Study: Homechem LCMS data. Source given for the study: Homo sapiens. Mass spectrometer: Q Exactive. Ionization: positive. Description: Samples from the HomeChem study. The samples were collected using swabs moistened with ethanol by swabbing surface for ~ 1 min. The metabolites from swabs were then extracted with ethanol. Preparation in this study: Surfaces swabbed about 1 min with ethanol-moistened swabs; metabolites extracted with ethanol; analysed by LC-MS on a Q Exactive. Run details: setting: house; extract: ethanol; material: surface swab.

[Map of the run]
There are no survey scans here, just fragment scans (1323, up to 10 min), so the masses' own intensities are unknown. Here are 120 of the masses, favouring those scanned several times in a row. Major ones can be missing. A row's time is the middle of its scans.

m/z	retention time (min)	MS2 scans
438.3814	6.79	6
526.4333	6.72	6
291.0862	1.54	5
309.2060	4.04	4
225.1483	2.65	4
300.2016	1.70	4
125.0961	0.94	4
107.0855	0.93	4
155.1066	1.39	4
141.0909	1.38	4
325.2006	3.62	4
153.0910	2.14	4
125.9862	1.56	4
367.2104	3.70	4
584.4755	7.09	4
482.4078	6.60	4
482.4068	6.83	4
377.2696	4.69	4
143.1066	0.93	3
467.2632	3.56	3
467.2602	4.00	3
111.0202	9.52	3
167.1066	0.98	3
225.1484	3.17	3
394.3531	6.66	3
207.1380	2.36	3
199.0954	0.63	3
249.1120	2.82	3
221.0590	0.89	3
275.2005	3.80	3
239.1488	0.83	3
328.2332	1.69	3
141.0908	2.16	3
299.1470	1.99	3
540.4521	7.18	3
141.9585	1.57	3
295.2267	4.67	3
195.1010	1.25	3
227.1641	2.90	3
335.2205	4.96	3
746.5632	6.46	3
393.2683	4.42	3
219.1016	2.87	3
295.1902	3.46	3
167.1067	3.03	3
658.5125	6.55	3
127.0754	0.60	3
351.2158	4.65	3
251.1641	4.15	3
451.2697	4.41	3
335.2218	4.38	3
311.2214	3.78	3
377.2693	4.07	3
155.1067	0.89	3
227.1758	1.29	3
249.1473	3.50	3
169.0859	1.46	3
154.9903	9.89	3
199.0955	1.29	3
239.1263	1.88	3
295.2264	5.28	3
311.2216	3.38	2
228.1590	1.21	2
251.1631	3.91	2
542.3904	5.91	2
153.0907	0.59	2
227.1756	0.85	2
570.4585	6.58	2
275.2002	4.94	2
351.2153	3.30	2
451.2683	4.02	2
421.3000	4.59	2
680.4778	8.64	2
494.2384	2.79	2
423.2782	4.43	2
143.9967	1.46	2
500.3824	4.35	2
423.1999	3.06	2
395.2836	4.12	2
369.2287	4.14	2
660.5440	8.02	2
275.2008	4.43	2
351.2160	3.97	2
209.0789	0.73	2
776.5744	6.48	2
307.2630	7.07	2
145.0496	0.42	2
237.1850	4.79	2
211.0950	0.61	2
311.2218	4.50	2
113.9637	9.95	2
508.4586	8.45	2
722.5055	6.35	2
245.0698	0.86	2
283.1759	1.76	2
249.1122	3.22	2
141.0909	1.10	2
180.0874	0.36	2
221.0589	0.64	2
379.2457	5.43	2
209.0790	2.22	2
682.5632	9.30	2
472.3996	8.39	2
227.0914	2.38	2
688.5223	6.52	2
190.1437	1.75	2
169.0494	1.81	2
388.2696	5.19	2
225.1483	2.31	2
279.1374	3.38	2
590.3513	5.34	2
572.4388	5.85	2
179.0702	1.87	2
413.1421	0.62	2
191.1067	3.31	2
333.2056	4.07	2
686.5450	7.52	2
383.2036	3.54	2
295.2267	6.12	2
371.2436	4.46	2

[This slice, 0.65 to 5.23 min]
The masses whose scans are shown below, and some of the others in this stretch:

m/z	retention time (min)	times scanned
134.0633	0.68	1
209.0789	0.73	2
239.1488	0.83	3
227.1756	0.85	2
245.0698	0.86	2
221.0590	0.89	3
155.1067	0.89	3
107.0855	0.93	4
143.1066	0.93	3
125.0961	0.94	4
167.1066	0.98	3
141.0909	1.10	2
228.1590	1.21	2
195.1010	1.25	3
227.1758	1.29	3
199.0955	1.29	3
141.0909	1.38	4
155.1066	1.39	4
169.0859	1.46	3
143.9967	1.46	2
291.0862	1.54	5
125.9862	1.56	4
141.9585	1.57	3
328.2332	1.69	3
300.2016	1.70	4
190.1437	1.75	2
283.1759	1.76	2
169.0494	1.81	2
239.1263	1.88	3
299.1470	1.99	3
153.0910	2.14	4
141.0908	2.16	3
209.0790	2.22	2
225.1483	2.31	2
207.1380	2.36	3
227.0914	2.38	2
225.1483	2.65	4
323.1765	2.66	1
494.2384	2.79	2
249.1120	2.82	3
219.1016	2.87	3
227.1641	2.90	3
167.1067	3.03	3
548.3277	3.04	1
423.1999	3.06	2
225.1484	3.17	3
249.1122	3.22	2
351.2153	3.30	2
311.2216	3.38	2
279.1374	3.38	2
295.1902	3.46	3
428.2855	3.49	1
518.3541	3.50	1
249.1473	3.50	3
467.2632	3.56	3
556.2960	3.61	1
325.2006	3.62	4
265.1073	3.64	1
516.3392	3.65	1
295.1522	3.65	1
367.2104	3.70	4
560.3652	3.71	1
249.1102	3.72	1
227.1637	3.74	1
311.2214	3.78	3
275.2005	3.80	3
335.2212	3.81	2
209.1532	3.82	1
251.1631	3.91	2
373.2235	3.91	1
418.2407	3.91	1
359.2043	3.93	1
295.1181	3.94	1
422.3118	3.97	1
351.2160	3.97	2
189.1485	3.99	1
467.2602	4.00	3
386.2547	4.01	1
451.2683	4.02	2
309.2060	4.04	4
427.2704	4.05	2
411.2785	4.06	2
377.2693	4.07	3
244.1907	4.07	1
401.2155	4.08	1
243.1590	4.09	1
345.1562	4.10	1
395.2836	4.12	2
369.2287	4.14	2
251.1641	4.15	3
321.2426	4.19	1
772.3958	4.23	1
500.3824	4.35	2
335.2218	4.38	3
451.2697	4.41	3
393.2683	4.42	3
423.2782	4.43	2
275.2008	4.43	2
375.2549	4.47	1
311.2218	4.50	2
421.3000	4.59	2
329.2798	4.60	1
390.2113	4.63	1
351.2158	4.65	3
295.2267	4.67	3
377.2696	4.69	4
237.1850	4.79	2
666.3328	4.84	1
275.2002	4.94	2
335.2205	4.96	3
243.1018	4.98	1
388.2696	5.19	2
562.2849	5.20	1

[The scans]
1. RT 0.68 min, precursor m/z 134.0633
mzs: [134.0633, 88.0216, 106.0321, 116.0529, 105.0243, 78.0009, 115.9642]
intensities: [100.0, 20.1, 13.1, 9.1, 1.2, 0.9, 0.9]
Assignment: Likely formula C5H11NOS ([M+H]+, ion C5H12NOS+). (p = 0.96).
Peaks:
- m/z 134.0633 precursor
- m/z 116.0529 C5H10NS+ loss of H2O
- m/z 106.0321 C3H8NOS+ loss of C2H4
- m/z 88.0216 C3H6NS+ loss of C2H6O
- m/z 78.0009 CH4NOS+ loss of C4H8

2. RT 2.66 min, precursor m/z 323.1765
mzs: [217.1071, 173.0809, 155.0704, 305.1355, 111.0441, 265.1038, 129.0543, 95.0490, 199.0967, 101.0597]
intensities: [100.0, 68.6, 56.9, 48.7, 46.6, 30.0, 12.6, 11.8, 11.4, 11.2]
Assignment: Small ions: 111.0441 C6H7O2+, 101.0597 C5H9O2+, 95.0490 C6H7O+.

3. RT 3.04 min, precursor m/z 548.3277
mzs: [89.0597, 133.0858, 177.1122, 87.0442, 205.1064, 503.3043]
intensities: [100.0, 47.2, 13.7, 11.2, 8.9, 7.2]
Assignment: Likely formula C23H46O13 ([M+NH4]+, ion C23H50NO13+). (p = 0.99).
Candidates for C23H46O13 [M+NH4]+, with the chance of each:
- 20% O=C(O)CCOCCOCCOCCOCCOCCOCCOCCOCCOCCOCCO
- 12% COC(=O)COCCOCCOCCOCCOCCOCCOCCOCCOCCOCCO
- 11% O=COCCOCCOCCOCCOCCOCCOCCOCCOCCOCCOCCO (in silico)
- 57% other
Peaks:
- m/z 503.3043 C22H47O12+ loss of CH3NO
- m/z 205.1064 C9H17O5+
- m/z 177.1122 C8H17O4+
- m/z 133.0858 C6H13O3+
- m/z 89.0597 C4H9O2+
- m/z 87.0442 C4H7O2+

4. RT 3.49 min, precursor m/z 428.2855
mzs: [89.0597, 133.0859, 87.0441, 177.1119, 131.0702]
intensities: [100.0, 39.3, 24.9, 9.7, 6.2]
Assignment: Likely formula C19H38O9 ([M+NH4]+, ion C19H42NO9+). (p = 0.91).
Peaks:
- m/z 177.1119 C8H17O4+
- m/z 133.0859 C6H13O3+
- m/z 131.0702 C6H11O3+
- m/z 89.0597 C4H9O2+
- m/z 87.0441 C4H7O2+

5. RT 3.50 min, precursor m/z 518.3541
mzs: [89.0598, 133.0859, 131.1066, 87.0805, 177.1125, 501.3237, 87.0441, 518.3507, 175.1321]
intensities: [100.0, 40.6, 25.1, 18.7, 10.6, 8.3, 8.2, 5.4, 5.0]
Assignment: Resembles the [M+NH4]+ spectrum of dodecaethylene glycol (OCCOCCOCCOCCOCCOCCOCCOCCOCCOCCOCCOCCO, m/z 564.3590); the precursor differs by -CH2O2. Likely C23H48O11, observed as [M+NH4]+. Treat the relationship as a lead only.
Peaks:
- m/z 518.3507 precursor
- m/z 177.1125 C8H17O4+
- m/z 175.1321 C9H19O3+
- m/z 133.0859 C6H13O3+
- m/z 131.1066 C7H15O2+
- m/z 89.0598 C4H9O2+
- m/z 87.0805 C5H11O+
- m/z 87.0441 C4H7O2+

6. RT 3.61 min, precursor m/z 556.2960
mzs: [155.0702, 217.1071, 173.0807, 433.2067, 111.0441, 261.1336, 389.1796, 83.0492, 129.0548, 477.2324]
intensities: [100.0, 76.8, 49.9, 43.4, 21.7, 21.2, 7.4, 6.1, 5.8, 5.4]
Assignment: Likely formula C24H42O13 ([M+NH4]+, ion C24H46NO13+). (p = 0.97).
Candidates for C24H42O13 [M+NH4]+, with the chance of each:
- 18% O=C(CCCCC(=O)OCCOCCOC(=O)CCCCC(=O)OCCOCCO)OCCOCCO (in silico)
- 82% other
Peaks:
- m/z 477.2324 C22H37O11+
- m/z 261.1336 C12H21O6+
- m/z 217.1071 C10H17O5+
- m/z 173.0807 C8H13O4+
- m/z 155.0702 C8H11O3+
- m/z 129.0548 C6H9O3+
- m/z 111.0441 C6H7O2+
- m/z 83.0492 C5H7O+

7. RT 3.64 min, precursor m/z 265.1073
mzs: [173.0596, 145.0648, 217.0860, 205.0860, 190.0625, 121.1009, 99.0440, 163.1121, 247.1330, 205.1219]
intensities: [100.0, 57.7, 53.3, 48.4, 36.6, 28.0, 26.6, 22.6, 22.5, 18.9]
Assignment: Best ion formula, uncertain: C14H17O5+. (p = 0.82).
Peaks:
- m/z 217.0860 C13H13O3+ loss of CH4O2
- m/z 205.0860 C12H13O3+ loss of C2H4O2
- m/z 190.0625 C11H10O3+•
- m/z 173.0596 C11H9O2+ loss of C3H8O3
- m/z 163.1121 C11H15O+
- m/z 145.0648 C10H9O+
- m/z 121.1009 C9H13+
- m/z 99.0440 C5H7O2+

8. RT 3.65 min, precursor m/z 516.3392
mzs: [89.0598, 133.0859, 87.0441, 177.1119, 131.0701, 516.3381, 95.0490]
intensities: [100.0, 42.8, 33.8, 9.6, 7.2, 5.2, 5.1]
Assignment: Best ion formula, uncertain: C23H50NO11+. (p = 0.67).
Candidates for C23H46O11 [M+NH4]+, with the chance of each:
- 15% C=CCOCCOCCOCCOCCOCCOCCOCCOCCOCCOCCO
- 7% C=C(C)OCCOCCOCCOCCOCCOCCOCCOCCOCCOCCO (in silico)
- 78% other
Peaks:
- m/z 516.3381 precursor
- m/z 177.1119 C8H17O4+
- m/z 133.0859 C6H13O3+
- m/z 131.0701 C6H11O3+
- m/z 95.0490 C6H7O+
- m/z 89.0598 C4H9O2+
- m/z 87.0441 C4H7O2+

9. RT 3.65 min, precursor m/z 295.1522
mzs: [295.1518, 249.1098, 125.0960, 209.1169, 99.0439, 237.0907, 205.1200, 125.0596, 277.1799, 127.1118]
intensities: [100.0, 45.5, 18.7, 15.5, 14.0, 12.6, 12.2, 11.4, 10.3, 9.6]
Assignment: Best ion formula, uncertain: C14H24NaO5+. Another ion of the same compound would help confirm this. (p = 0.64).
Peaks:
- m/z 295.1518 precursor
- m/z 249.1098 C12H18NaO4+ loss of C2H6O
- m/z 209.1169 C12H17O3+
- m/z 205.1200 C11H18NaO2+ loss of C3H6O3
- m/z 127.1118 C8H15O+
- m/z 125.0960 C8H13O+
- m/z 125.0596 C7H9O2+
- m/z 99.0439 C5H7O2+

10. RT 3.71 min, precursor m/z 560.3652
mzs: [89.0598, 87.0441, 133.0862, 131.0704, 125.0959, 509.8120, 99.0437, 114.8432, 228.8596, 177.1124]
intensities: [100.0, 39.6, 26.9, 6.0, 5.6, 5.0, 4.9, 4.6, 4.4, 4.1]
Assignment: Likely formula C25H50O12 ([M+NH4]+, ion C25H54NO12+). (p = 0.95).
Candidates for C25H50O12 [M+NH4]+, with the chance of each:
- 44% C=CCOCCOCCOCCOCCOCCOCCOCCOCCOCCOCCOCCO
- 5% CC(C)(C)OC(=O)CCOCCOCCOCCOCCOCCOCCOCCOCCOCCO
- 3% C=C(C)OCCOCCOCCOCCOCCOCCOCCOCCOCCOCCOCCO (in silico)
- 48% other
Peaks:
- m/z 177.1124 C8H17O4+
- m/z 133.0862 C6H13O3+
- m/z 131.0704 C6H11O3+
- m/z 125.0959 C8H13O+
- m/z 99.0437 C5H7O2+
- m/z 89.0598 C4H9O2+
- m/z 87.0441 C4H7O2+

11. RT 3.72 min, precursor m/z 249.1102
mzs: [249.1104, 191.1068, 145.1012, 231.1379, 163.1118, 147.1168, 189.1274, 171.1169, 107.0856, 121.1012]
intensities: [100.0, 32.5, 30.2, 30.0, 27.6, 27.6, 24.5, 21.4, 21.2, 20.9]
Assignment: Likely formula C12H18O4 ([M+Na]+, ion C12H18NaO4+). Another ion of the same compound would help confirm this. (p = 0.71).
Peaks:
- m/z 249.1104 precursor
- m/z 191.1068 C12H15O2+
- m/z 163.1118 C11H15O+ loss of CH3NaO3
- m/z 147.1168 C11H15+
- m/z 145.1012 C11H13+
- m/z 121.1012 C9H13+
- m/z 107.0856 C8H11+

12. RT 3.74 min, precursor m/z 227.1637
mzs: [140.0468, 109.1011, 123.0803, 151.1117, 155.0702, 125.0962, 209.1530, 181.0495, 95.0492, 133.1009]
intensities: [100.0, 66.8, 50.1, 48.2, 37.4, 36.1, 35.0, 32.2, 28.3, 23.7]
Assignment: Likely formula C13H22O3 ([M+H]+, ion C13H23O3+). (p = 0.85).
Candidates for C13H22O3 [M+H]+, with the chance of each:
- 18% 6,6-dimethyl-2,5,10-undecanetrione, CC(=O)CCCC(C)(C)C(=O)CCC(C)=O
- 82% other
Peaks:
- m/z 209.1530 C13H21O2+ loss of H2O
- m/z 155.0702 C8H11O3+ loss of C5H12
- m/z 151.1117 C10H15O+ loss of C3H8O2
- m/z 133.1009 C10H13+
- m/z 125.0962 C8H13O+
- m/z 123.0803 C8H11O+
- m/z 109.1011 C8H13+
- m/z 95.0492 C6H7O+

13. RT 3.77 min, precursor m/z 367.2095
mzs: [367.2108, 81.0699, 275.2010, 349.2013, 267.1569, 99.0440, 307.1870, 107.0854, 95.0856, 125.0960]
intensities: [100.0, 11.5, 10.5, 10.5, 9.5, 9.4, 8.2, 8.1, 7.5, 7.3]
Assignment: Best ion formula, uncertain: C18H32NaO6+. This scan alone may not settle the call. (p = 0.79).
Peaks:
- m/z 367.2108 precursor
- m/z 307.1870 C16H28NaO4+ loss of C2H4O2
- m/z 275.2010 C18H27O2+
- m/z 267.1569 C13H24NaO4+
- m/z 125.0960 C8H13O+
- m/z 107.0854 C8H11+
- m/z 99.0440 C5H7O2+
- m/z 95.0856 C7H11+
- m/z 81.0699 C6H9+

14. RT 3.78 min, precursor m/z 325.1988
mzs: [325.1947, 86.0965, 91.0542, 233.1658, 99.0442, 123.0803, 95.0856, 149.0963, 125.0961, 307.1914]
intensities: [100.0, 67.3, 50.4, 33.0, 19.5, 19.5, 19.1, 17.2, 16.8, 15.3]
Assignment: Small ions: 125.0961 C8H13O+, 123.0803 C8H11O+, 99.0442 C5H7O2+, 95.0856 C7H11+, 91.0542 C7H7+, 86.0965 C5H12N+. Commonly read as 91.0542 (benzyl or tropylium), 86.0965 (leucine or isoleucine immonium), though other structures fit.

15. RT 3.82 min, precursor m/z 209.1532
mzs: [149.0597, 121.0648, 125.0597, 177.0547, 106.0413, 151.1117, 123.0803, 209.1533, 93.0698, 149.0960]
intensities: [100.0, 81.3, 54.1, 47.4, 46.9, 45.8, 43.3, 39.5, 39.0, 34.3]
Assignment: Likely formula C13H20O2 ([M+H]+, ion C13H21O2+). (p = 0.89).
Peaks:
- m/z 209.1533 precursor
- m/z 151.1117 C10H15O+ loss of C3H6O
- m/z 149.0960 C10H13O+ loss of C3H8O
- m/z 125.0597 C7H9O2+ loss of C6H12
- m/z 123.0803 C8H11O+ loss of C5H10O
- m/z 121.0648 C8H9O+ loss of C5H12O
- m/z 106.0413 C7H6O+•
- m/z 93.0698 C7H9+

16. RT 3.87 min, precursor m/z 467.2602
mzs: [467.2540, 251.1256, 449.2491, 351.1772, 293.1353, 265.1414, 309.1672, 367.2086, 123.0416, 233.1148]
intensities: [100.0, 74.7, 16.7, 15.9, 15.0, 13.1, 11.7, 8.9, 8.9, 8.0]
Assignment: Formula candidates: C23H40NaO8+, score 0.31. Neutral losses: H2O to 449.2491.

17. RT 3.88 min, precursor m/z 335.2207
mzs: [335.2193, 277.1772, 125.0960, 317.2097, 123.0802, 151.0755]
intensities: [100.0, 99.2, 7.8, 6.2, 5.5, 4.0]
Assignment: Small ions: 125.0960 C8H13O+, 123.0802 C8H11O+.

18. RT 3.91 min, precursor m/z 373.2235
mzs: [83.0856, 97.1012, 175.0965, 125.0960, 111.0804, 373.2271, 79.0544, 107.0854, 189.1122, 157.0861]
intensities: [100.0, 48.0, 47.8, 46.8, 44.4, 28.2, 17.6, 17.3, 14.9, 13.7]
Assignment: Best ion formula, uncertain: C19H33O7+. This scan alone may not settle the call. (p = 0.73).
Peaks:
- m/z 189.1122 C9H17O4+
- m/z 175.0965 C8H15O4+
- m/z 157.0861 C8H13O3+
- m/z 125.0960 C8H13O+
- m/z 111.0804 C7H11O+
- m/z 107.0854 C8H11+
- m/z 97.1012 C7H13+
- m/z 83.0856 C6H11+
- m/z 79.0544 C6H7+

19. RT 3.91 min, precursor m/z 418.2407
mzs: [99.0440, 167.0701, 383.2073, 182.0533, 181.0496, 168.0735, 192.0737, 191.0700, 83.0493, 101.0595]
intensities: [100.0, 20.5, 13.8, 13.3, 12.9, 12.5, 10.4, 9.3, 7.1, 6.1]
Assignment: Small ions: 101.0595 C5H9O2+, 99.0440 C5H7O2+, 83.0493 C5H7O+.

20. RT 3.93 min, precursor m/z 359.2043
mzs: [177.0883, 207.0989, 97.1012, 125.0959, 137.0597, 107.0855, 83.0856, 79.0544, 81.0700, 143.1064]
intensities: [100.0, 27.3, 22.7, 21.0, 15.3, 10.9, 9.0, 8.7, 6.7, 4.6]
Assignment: Best ion formula, uncertain: C16H32NaO7+. The call may need more than this one scan. (p = 0.59).
Peaks:
- m/z 143.1064 C8H15O2+
- m/z 137.0597 C8H9O2+
- m/z 125.0959 C8H13O+
- m/z 107.0855 C8H11+
- m/z 97.1012 C7H13+
- m/z 83.0856 C6H11+
- m/z 81.0700 C6H9+
- m/z 79.0544 C6H7+

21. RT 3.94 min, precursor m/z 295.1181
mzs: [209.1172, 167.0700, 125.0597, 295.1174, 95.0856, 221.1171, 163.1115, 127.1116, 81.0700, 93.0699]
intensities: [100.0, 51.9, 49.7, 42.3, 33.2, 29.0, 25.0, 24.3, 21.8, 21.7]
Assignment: Best ion formula, uncertain: C15H19O6+. (p = 0.79).
Candidates for C15H18O6 [M+H]+, with the chance of each:
- 11% Tutin, C=C(C)C1C2OC(=O)C1C1(O)C3OC3C3(CO3)C1(C)C2O
- 4% Corianin, C=C(C)C1C2OC(=O)C1C1(O)C3OC3C3(O)COC2C31C
- 85% other
Peaks:
- m/z 295.1174 precursor
- m/z 221.1171 C13H17O3+ loss of C2H2O3
- m/z 209.1172 C12H17O3+ loss of C3H2O3
- m/z 167.0700 C9H11O3+
- m/z 163.1115 C11H15O+
- m/z 127.1116 C8H15O+
- m/z 125.0597 C7H9O2+
- m/z 95.0856 C7H11+
- m/z 93.0699 C7H9+
- m/z 81.0700 C6H9+

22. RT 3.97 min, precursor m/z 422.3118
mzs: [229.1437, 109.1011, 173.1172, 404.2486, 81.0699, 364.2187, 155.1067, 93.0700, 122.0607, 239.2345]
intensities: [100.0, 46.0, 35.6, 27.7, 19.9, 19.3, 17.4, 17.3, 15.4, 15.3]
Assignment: Likely formula C21H40O7 ([M+NH4]+, ion C21H44NO7+). (p = 0.86).
Peaks:
- m/z 229.1437 C12H21O4+
- m/z 173.1172 C9H17O3+
- m/z 155.1067 C9H15O2+
- m/z 109.1011 C8H13+
- m/z 93.0700 C7H9+
- m/z 81.0699 C6H9+

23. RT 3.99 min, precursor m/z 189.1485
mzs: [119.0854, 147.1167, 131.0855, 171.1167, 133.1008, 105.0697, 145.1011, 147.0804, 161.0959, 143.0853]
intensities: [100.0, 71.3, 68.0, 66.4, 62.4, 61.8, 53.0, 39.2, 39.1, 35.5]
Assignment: Likely formula C10H20O3 ([M+H]+, ion C10H21O3+).

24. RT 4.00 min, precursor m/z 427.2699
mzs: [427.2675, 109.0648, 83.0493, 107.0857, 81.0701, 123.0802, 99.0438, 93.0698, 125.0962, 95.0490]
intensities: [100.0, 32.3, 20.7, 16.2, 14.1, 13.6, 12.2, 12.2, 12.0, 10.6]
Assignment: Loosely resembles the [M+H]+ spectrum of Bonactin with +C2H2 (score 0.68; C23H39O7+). Formula candidates: C23H39O7+, score 0.64. Under C23H39O7+: assigned ions: 125.0962 C8H13O+, 123.0802 C8H11O+, 109.0648 C7H9O+, 107.0857 C8H11+, 99.0438 C5H7O2+, 95.0490 C6H7O+, 93.0698 C7H9+, 83.0493 C5H7O+, 81.0701 C6H9+.

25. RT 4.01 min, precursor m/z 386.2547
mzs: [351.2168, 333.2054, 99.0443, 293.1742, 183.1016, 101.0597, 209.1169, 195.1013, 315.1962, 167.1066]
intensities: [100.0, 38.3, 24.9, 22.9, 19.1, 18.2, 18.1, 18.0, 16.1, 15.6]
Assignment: Best ion formula, uncertain: C20H36NO6+. (p = 0.85).
Peaks:
- m/z 351.2168 C20H31O5+ loss of H2O + NH3
- m/z 333.2054 C20H29O4+ loss of 2 H2O + NH3
- m/z 315.1962 C20H27O3+
- m/z 293.1742 C17H25O4+
- m/z 209.1169 C12H17O3+
- m/z 195.1013 C11H15O3+
- m/z 183.1016 C10H15O3+
- m/z 167.1066 C10H15O2+
- m/z 101.0597 C5H9O2+
- m/z 99.0443 C5H7O2+

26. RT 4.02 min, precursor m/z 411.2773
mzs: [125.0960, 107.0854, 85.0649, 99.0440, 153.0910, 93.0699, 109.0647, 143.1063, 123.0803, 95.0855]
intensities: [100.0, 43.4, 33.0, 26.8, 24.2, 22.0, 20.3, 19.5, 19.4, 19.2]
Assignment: Formula candidates: C22H40N2O3P+, score 0.21; C20H43O6S+, score 0.14. Small ions: 143.1063 C8H15O2+, 125.0960 C8H13O+, 123.0803 C8H11O+, 109.0647 C7H9O+, 107.0854 C8H11+, 99.0440 C5H7O2+, 95.0855 C7H11+, 93.0699 C7H9+, 85.0649 C5H9O+.

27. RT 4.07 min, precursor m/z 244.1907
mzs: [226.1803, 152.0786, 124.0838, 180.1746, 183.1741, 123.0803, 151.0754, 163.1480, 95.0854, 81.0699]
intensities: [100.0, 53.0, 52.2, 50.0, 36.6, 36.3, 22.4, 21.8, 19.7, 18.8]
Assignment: Likely formula C13H25NO3 ([M+H]+, ion C13H26NO3+). (p = 0.80).
Peaks:
- m/z 226.1803 C13H24NO2+ loss of H2O
- m/z 183.1741 C12H23O+ loss of CH3NO2
- m/z 180.1746 C12H22N+ loss of CH2O2 + H2O
- m/z 163.1480 C12H19+
- m/z 123.0803 C8H11O+
- m/z 95.0854 C7H11+
- m/z 81.0699 C6H9+

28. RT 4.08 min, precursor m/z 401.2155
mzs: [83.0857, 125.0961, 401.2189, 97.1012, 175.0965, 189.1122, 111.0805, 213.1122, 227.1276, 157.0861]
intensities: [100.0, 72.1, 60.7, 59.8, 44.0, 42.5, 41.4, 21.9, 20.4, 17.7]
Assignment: Best ion formula, uncertain: C20H33O8+. (p = 0.70).
Peaks:
- m/z 401.2189 precursor
- m/z 227.1276 C12H19O4+
- m/z 213.1122 C11H17O4+
- m/z 189.1122 C9H17O4+
- m/z 175.0965 C8H15O4+
- m/z 157.0861 C8H13O3+
- m/z 125.0961 C8H13O+
- m/z 111.0805 C7H11O+
- m/z 97.1012 C7H13+
- m/z 83.0857 C6H11+

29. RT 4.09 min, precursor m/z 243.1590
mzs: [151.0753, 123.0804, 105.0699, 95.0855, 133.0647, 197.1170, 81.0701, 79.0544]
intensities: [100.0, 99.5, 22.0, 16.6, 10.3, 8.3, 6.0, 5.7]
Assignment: Likely formula C13H22O4 ([M+H]+, ion C13H23O4+). (p = 0.92).
Peaks:
- m/z 197.1170 C11H17O3+ loss of C2H6O
- m/z 133.0647 C9H9O+
- m/z 123.0804 C8H11O+
- m/z 105.0699 C8H9+
- m/z 95.0855 C7H11+
- m/z 81.0701 C6H9+
- m/z 79.0544 C6H7+

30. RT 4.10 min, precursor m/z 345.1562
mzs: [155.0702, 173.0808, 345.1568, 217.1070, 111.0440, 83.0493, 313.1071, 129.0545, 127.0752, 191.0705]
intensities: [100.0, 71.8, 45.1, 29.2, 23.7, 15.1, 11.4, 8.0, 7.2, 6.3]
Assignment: Composition C16H25O8+; not identified further. (p = 0.99).
Peaks:
- m/z 345.1568 precursor
- m/z 217.1070 C10H17O5+
- m/z 173.0808 C8H13O4+
- m/z 155.0702 C8H11O3+
- m/z 129.0545 C6H9O3+
- m/z 127.0752 C7H11O2+
- m/z 111.0440 C6H7O2+
- m/z 83.0493 C5H7O+

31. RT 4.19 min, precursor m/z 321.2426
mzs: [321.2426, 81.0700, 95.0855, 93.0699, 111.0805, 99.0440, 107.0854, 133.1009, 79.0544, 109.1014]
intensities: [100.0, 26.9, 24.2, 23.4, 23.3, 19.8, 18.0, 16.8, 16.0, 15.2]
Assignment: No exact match. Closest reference: FA 18:4 ([M+H]+ 277.2162), shifted by +44.0262 (+C2H4O). That gives C20H32O3 ([M+H]+). Treat the relationship as a lead only.
Peaks:
- m/z 321.2426 precursor
- m/z 133.1009 C10H13+
- m/z 111.0805 C7H11O+
- m/z 109.1014 C8H13+
- m/z 107.0854 C8H11+
- m/z 95.0855 C7H11+
- m/z 93.0699 C7H9+
- m/z 81.0700 C6H9+
- m/z 79.0544 C6H7+

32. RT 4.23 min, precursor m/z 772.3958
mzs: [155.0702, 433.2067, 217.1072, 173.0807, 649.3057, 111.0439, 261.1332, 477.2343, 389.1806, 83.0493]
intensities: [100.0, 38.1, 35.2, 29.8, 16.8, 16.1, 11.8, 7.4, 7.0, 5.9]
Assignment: Likely formula C34H58O18 ([M+NH4]+, ion C34H62NO18+). (p = 0.91).
Peaks:
- m/z 477.2343 C22H37O11+
- m/z 433.2067 C20H33O10+
- m/z 389.1806 C18H29O9+
- m/z 261.1332 C12H21O6+
- m/z 217.1072 C10H17O5+
- m/z 173.0807 C8H13O4+
- m/z 155.0702 C8H11O3+
- m/z 111.0439 C6H7O2+
- m/z 83.0493 C5H7O+

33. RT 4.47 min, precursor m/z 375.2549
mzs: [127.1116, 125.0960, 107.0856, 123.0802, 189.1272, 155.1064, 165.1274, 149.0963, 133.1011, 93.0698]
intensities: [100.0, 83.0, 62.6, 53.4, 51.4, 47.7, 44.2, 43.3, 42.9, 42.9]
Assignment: Likely formula C23H34O4 ([M+H]+, ion C23H35O4+). (p = 0.76).
Peaks:
- m/z 189.1272 C13H17O+
- m/z 165.1274 C11H17O+
- m/z 155.1064 C9H15O2+
- m/z 149.0963 C10H13O+
- m/z 133.1011 C10H13+
- m/z 127.1116 C8H15O+
- m/z 125.0960 C8H13O+
- m/z 123.0802 C8H11O+
- m/z 107.0856 C8H11+
- m/z 93.0698 C7H9+

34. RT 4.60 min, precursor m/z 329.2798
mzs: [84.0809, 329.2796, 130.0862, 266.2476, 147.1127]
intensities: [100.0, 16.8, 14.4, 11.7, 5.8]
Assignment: [M+H]+ of Lauroyl Lysine (C18H36N2O3); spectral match. CCCCCCCCCCCC(=O)NCCCCC(N)C(=O)O Chain, branch and double-bond positions are not determined.
Peaks:
- m/z 329.2796 precursor
- m/z 266.2476 C17H32NO+ loss of CH5NO2
- m/z 147.1127 C6H15N2O2+
- m/z 130.0862 C6H12NO2+
- m/z 84.0809 C5H10N+

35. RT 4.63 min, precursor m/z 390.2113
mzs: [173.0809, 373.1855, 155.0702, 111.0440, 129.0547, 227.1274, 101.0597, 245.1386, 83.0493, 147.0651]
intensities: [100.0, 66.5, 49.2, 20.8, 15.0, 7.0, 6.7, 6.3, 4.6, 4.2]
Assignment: Likely formula C18H28O8 ([M+NH4]+, ion C18H32NO8+). (p = 1.00).
Candidates for C18H28O8 [M+NH4]+, with the chance of each:
- 11% O=C1CCCCC(=O)OCCOC(=O)CCCCC(=O)OCCCCO1 (in silico)
- 89% other
Peaks:
- m/z 373.1855 C18H29O8+ loss of NH3
- m/z 245.1386 C12H21O5+
- m/z 227.1274 C12H19O4+
- m/z 173.0809 C8H13O4+
- m/z 155.0702 C8H11O3+
- m/z 147.0651 C6H11O4+
- m/z 129.0547 C6H9O3+
- m/z 111.0440 C6H7O2+
- m/z 101.0597 C5H9O2+
- m/z 83.0493 C5H7O+

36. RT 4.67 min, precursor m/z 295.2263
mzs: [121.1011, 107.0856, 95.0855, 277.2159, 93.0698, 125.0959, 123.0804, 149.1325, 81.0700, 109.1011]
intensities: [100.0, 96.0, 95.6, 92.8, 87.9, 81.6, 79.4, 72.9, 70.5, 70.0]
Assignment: Level 3: related to the [M+H]+ ion of 8-[3-oxo-2-[(E)-pent-2-enyl]cyclopenten-1-yl]octanoic acid, CCC=CCC1=C(CCCCCCCC(=O)O)CCC1=O, with +H2 (+2.0157 Da). Formula C18H30O3, [M+H]+. The scaffold is a hypothesis.
Peaks:
- m/z 277.2159 C18H29O2+ loss of H2O
- m/z 149.1325 C11H17+
- m/z 125.0959 C8H13O+
- m/z 123.0804 C8H11O+
- m/z 121.1011 C9H13+
- m/z 109.1011 C8H13+
- m/z 107.0856 C8H11+
- m/z 95.0855 C7H11+
- m/z 93.0698 C7H9+
- m/z 81.0700 C6H9+

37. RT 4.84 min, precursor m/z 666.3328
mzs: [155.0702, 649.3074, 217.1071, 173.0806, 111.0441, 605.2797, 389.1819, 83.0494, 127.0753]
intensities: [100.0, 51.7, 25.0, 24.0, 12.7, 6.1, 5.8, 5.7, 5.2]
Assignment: Likely formula C30H48O15 ([M+NH4]+, ion C30H52NO15+). (p = 0.94).
Candidates for C30H48O15 [M+NH4]+, with the chance of each:
- 21% O=C1CCCCC(=O)OCCOCCOC(=O)CCCCC(=O)OCCOCCOC(=O)CCCCC(=O)OCCOCCO1 (in silico)
- 79% other
Peaks:
- m/z 649.3074 C30H49O15+ loss of NH3
- m/z 605.2797 C28H45O14+ loss of C2H7NO
- m/z 389.1819 C18H29O9+
- m/z 217.1071 C10H17O5+
- m/z 173.0806 C8H13O4+
- m/z 155.0702 C8H11O3+
- m/z 127.0753 C7H11O2+
- m/z 111.0441 C6H7O2+
- m/z 83.0494 C5H7O+

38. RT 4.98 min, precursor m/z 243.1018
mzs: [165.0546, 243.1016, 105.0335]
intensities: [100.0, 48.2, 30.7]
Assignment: Likely formula C15H14O3 ([M+H]+, ion C15H15O3+). (p = 1.00).
Peaks:
- m/z 243.1016 precursor
- m/z 165.0546 C9H9O3+ loss of C6H6
- m/z 105.0335 C7H5O+

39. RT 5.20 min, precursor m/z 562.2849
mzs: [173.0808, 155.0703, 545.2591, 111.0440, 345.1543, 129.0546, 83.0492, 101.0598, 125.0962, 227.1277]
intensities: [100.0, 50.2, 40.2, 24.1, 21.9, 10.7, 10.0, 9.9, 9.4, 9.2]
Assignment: Likely formula C26H40O12 ([M+NH4]+, ion C26H44NO12+). (p = 0.77).
Peaks:
- m/z 545.2591 C26H41O12+ loss of NH3
- m/z 345.1543 C16H25O8+
- m/z 227.1277 C12H19O4+
- m/z 173.0808 C8H13O4+
- m/z 155.0703 C8H11O3+
- m/z 129.0546 C6H9O3+
- m/z 125.0962 C8H13O+
- m/z 111.0440 C6H7O2+
- m/z 101.0598 C5H9O2+
- m/z 83.0492 C5H7O+

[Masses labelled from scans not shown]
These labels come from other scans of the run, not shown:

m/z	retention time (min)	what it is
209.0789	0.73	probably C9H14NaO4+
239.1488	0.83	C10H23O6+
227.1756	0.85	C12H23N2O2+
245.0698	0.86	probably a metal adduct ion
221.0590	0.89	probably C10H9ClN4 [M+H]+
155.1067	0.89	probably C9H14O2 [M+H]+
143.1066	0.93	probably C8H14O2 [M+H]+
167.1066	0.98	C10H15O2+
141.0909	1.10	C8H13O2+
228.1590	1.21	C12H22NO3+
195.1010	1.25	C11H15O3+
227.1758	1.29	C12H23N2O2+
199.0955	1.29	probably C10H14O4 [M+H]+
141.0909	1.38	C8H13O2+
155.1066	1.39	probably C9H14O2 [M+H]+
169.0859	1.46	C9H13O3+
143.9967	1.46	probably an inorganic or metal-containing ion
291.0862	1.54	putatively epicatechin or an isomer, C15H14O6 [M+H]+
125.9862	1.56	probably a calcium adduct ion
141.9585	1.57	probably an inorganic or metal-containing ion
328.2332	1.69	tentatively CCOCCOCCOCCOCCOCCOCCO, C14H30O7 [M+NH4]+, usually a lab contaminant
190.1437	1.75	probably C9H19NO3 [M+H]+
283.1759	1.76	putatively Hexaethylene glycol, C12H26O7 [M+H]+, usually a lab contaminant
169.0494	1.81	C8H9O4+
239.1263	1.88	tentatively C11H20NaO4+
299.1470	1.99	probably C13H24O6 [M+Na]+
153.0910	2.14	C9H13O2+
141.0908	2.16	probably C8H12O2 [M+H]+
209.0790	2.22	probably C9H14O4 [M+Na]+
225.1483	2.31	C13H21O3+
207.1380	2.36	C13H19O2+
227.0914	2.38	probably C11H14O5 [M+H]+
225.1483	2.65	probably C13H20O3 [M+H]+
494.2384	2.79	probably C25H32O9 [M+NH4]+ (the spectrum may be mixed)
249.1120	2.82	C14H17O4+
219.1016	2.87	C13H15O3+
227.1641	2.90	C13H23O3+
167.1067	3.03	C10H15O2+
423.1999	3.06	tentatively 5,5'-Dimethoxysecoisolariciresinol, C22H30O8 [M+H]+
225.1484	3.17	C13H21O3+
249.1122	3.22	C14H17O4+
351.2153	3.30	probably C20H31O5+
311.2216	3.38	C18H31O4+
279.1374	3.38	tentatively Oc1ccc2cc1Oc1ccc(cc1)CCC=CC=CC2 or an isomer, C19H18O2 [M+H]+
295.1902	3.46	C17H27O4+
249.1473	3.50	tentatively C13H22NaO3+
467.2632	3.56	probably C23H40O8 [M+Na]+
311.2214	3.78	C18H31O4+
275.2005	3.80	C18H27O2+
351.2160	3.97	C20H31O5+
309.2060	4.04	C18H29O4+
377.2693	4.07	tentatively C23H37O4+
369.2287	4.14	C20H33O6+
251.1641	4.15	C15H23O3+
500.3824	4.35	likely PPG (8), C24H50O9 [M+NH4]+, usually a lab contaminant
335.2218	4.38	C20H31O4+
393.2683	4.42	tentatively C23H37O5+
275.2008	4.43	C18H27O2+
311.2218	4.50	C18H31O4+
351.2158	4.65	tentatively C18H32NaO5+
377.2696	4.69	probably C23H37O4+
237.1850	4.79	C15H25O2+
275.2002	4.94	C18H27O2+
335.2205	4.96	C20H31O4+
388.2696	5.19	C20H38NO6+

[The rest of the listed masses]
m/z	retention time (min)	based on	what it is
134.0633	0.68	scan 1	probably C5H11NOS [M+H]+
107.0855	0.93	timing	probably [M+H-2H2O]+ of the molecule that gives 143.1066 (C8H14O2)
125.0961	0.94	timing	probably [M+H-H2O]+ of the molecule that gives 143.1066 (C8H14O2)
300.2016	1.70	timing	probably [M+NH4]+ of the molecule that gives 283.1759 (putatively Hexaethylene glycol), usually a lab contaminant
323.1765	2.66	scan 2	unassigned
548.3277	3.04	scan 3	probably C23H46O13 [M+NH4]+, in a PEG-type series, so probably a contaminant
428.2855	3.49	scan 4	probably C19H38O9 [M+NH4]+
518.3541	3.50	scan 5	probably C23H48O11 [M+NH4]+
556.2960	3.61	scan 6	probably C24H42O13 [M+NH4]+
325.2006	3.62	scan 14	unassigned
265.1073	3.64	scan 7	tentatively C14H17O5+
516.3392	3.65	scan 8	tentatively C23H50NO11+
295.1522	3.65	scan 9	tentatively C14H24NaO5+
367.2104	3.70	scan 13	tentatively C18H32NaO6+
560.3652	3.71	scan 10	probably C25H50O12 [M+NH4]+
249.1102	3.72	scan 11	probably C12H18O4 [M+Na]+
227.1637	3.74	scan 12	probably C13H22O3 [M+H]+
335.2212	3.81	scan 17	unassigned
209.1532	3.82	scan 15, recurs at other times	probably C13H20O2 [M+H]+ (perhaps background, or a peak's tail)
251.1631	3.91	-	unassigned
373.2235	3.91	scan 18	tentatively C19H33O7+
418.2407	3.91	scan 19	unassigned
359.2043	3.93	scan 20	tentatively C16H32NaO7+
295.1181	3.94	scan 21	tentatively C15H19O6+
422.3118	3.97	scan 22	probably C21H40O7 [M+NH4]+
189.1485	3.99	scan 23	probably C10H20O3 [M+H]+
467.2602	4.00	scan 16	unassigned
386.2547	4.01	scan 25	tentatively C20H36NO6+
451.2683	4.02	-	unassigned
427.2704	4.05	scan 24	unassigned
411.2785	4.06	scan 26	unassigned
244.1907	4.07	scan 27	probably C13H25NO3 [M+H]+
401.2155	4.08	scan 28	tentatively C20H33O8+
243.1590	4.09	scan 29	probably C13H22O4 [M+H]+
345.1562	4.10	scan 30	C16H25O8+
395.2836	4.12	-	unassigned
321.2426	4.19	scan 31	probably C20H32O3 [M+H]+
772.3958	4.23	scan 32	probably C34H58O18 [M+NH4]+
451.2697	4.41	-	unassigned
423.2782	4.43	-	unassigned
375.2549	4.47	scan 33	probably C23H34O4 [M+H]+
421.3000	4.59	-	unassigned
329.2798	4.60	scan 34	putatively Lauroyl Lysine or an isomer, C18H36N2O3 [M+H]+
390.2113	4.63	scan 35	probably C18H28O8 [M+NH4]+
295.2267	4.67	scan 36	probably C18H30O3 [M+H]+
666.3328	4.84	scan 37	probably C30H48O15 [M+NH4]+
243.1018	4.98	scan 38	probably C15H14O3 [M+H]+
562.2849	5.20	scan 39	probably C26H40O12 [M+NH4]+

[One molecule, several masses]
- At 0.93 min, 3 masses probably come from one molecule, C8H14O2: 143.1066 [M+H]+, 125.0961 [M+H-H2O]+ and 107.0855 [M+H-2H2O]+.
- At 1.76 min, 2 masses probably come from one molecule, putatively Hexaethylene glycol (C12H26O7), usually a lab contaminant: 283.1759 [M+H]+ and 300.2016 [M+NH4]+.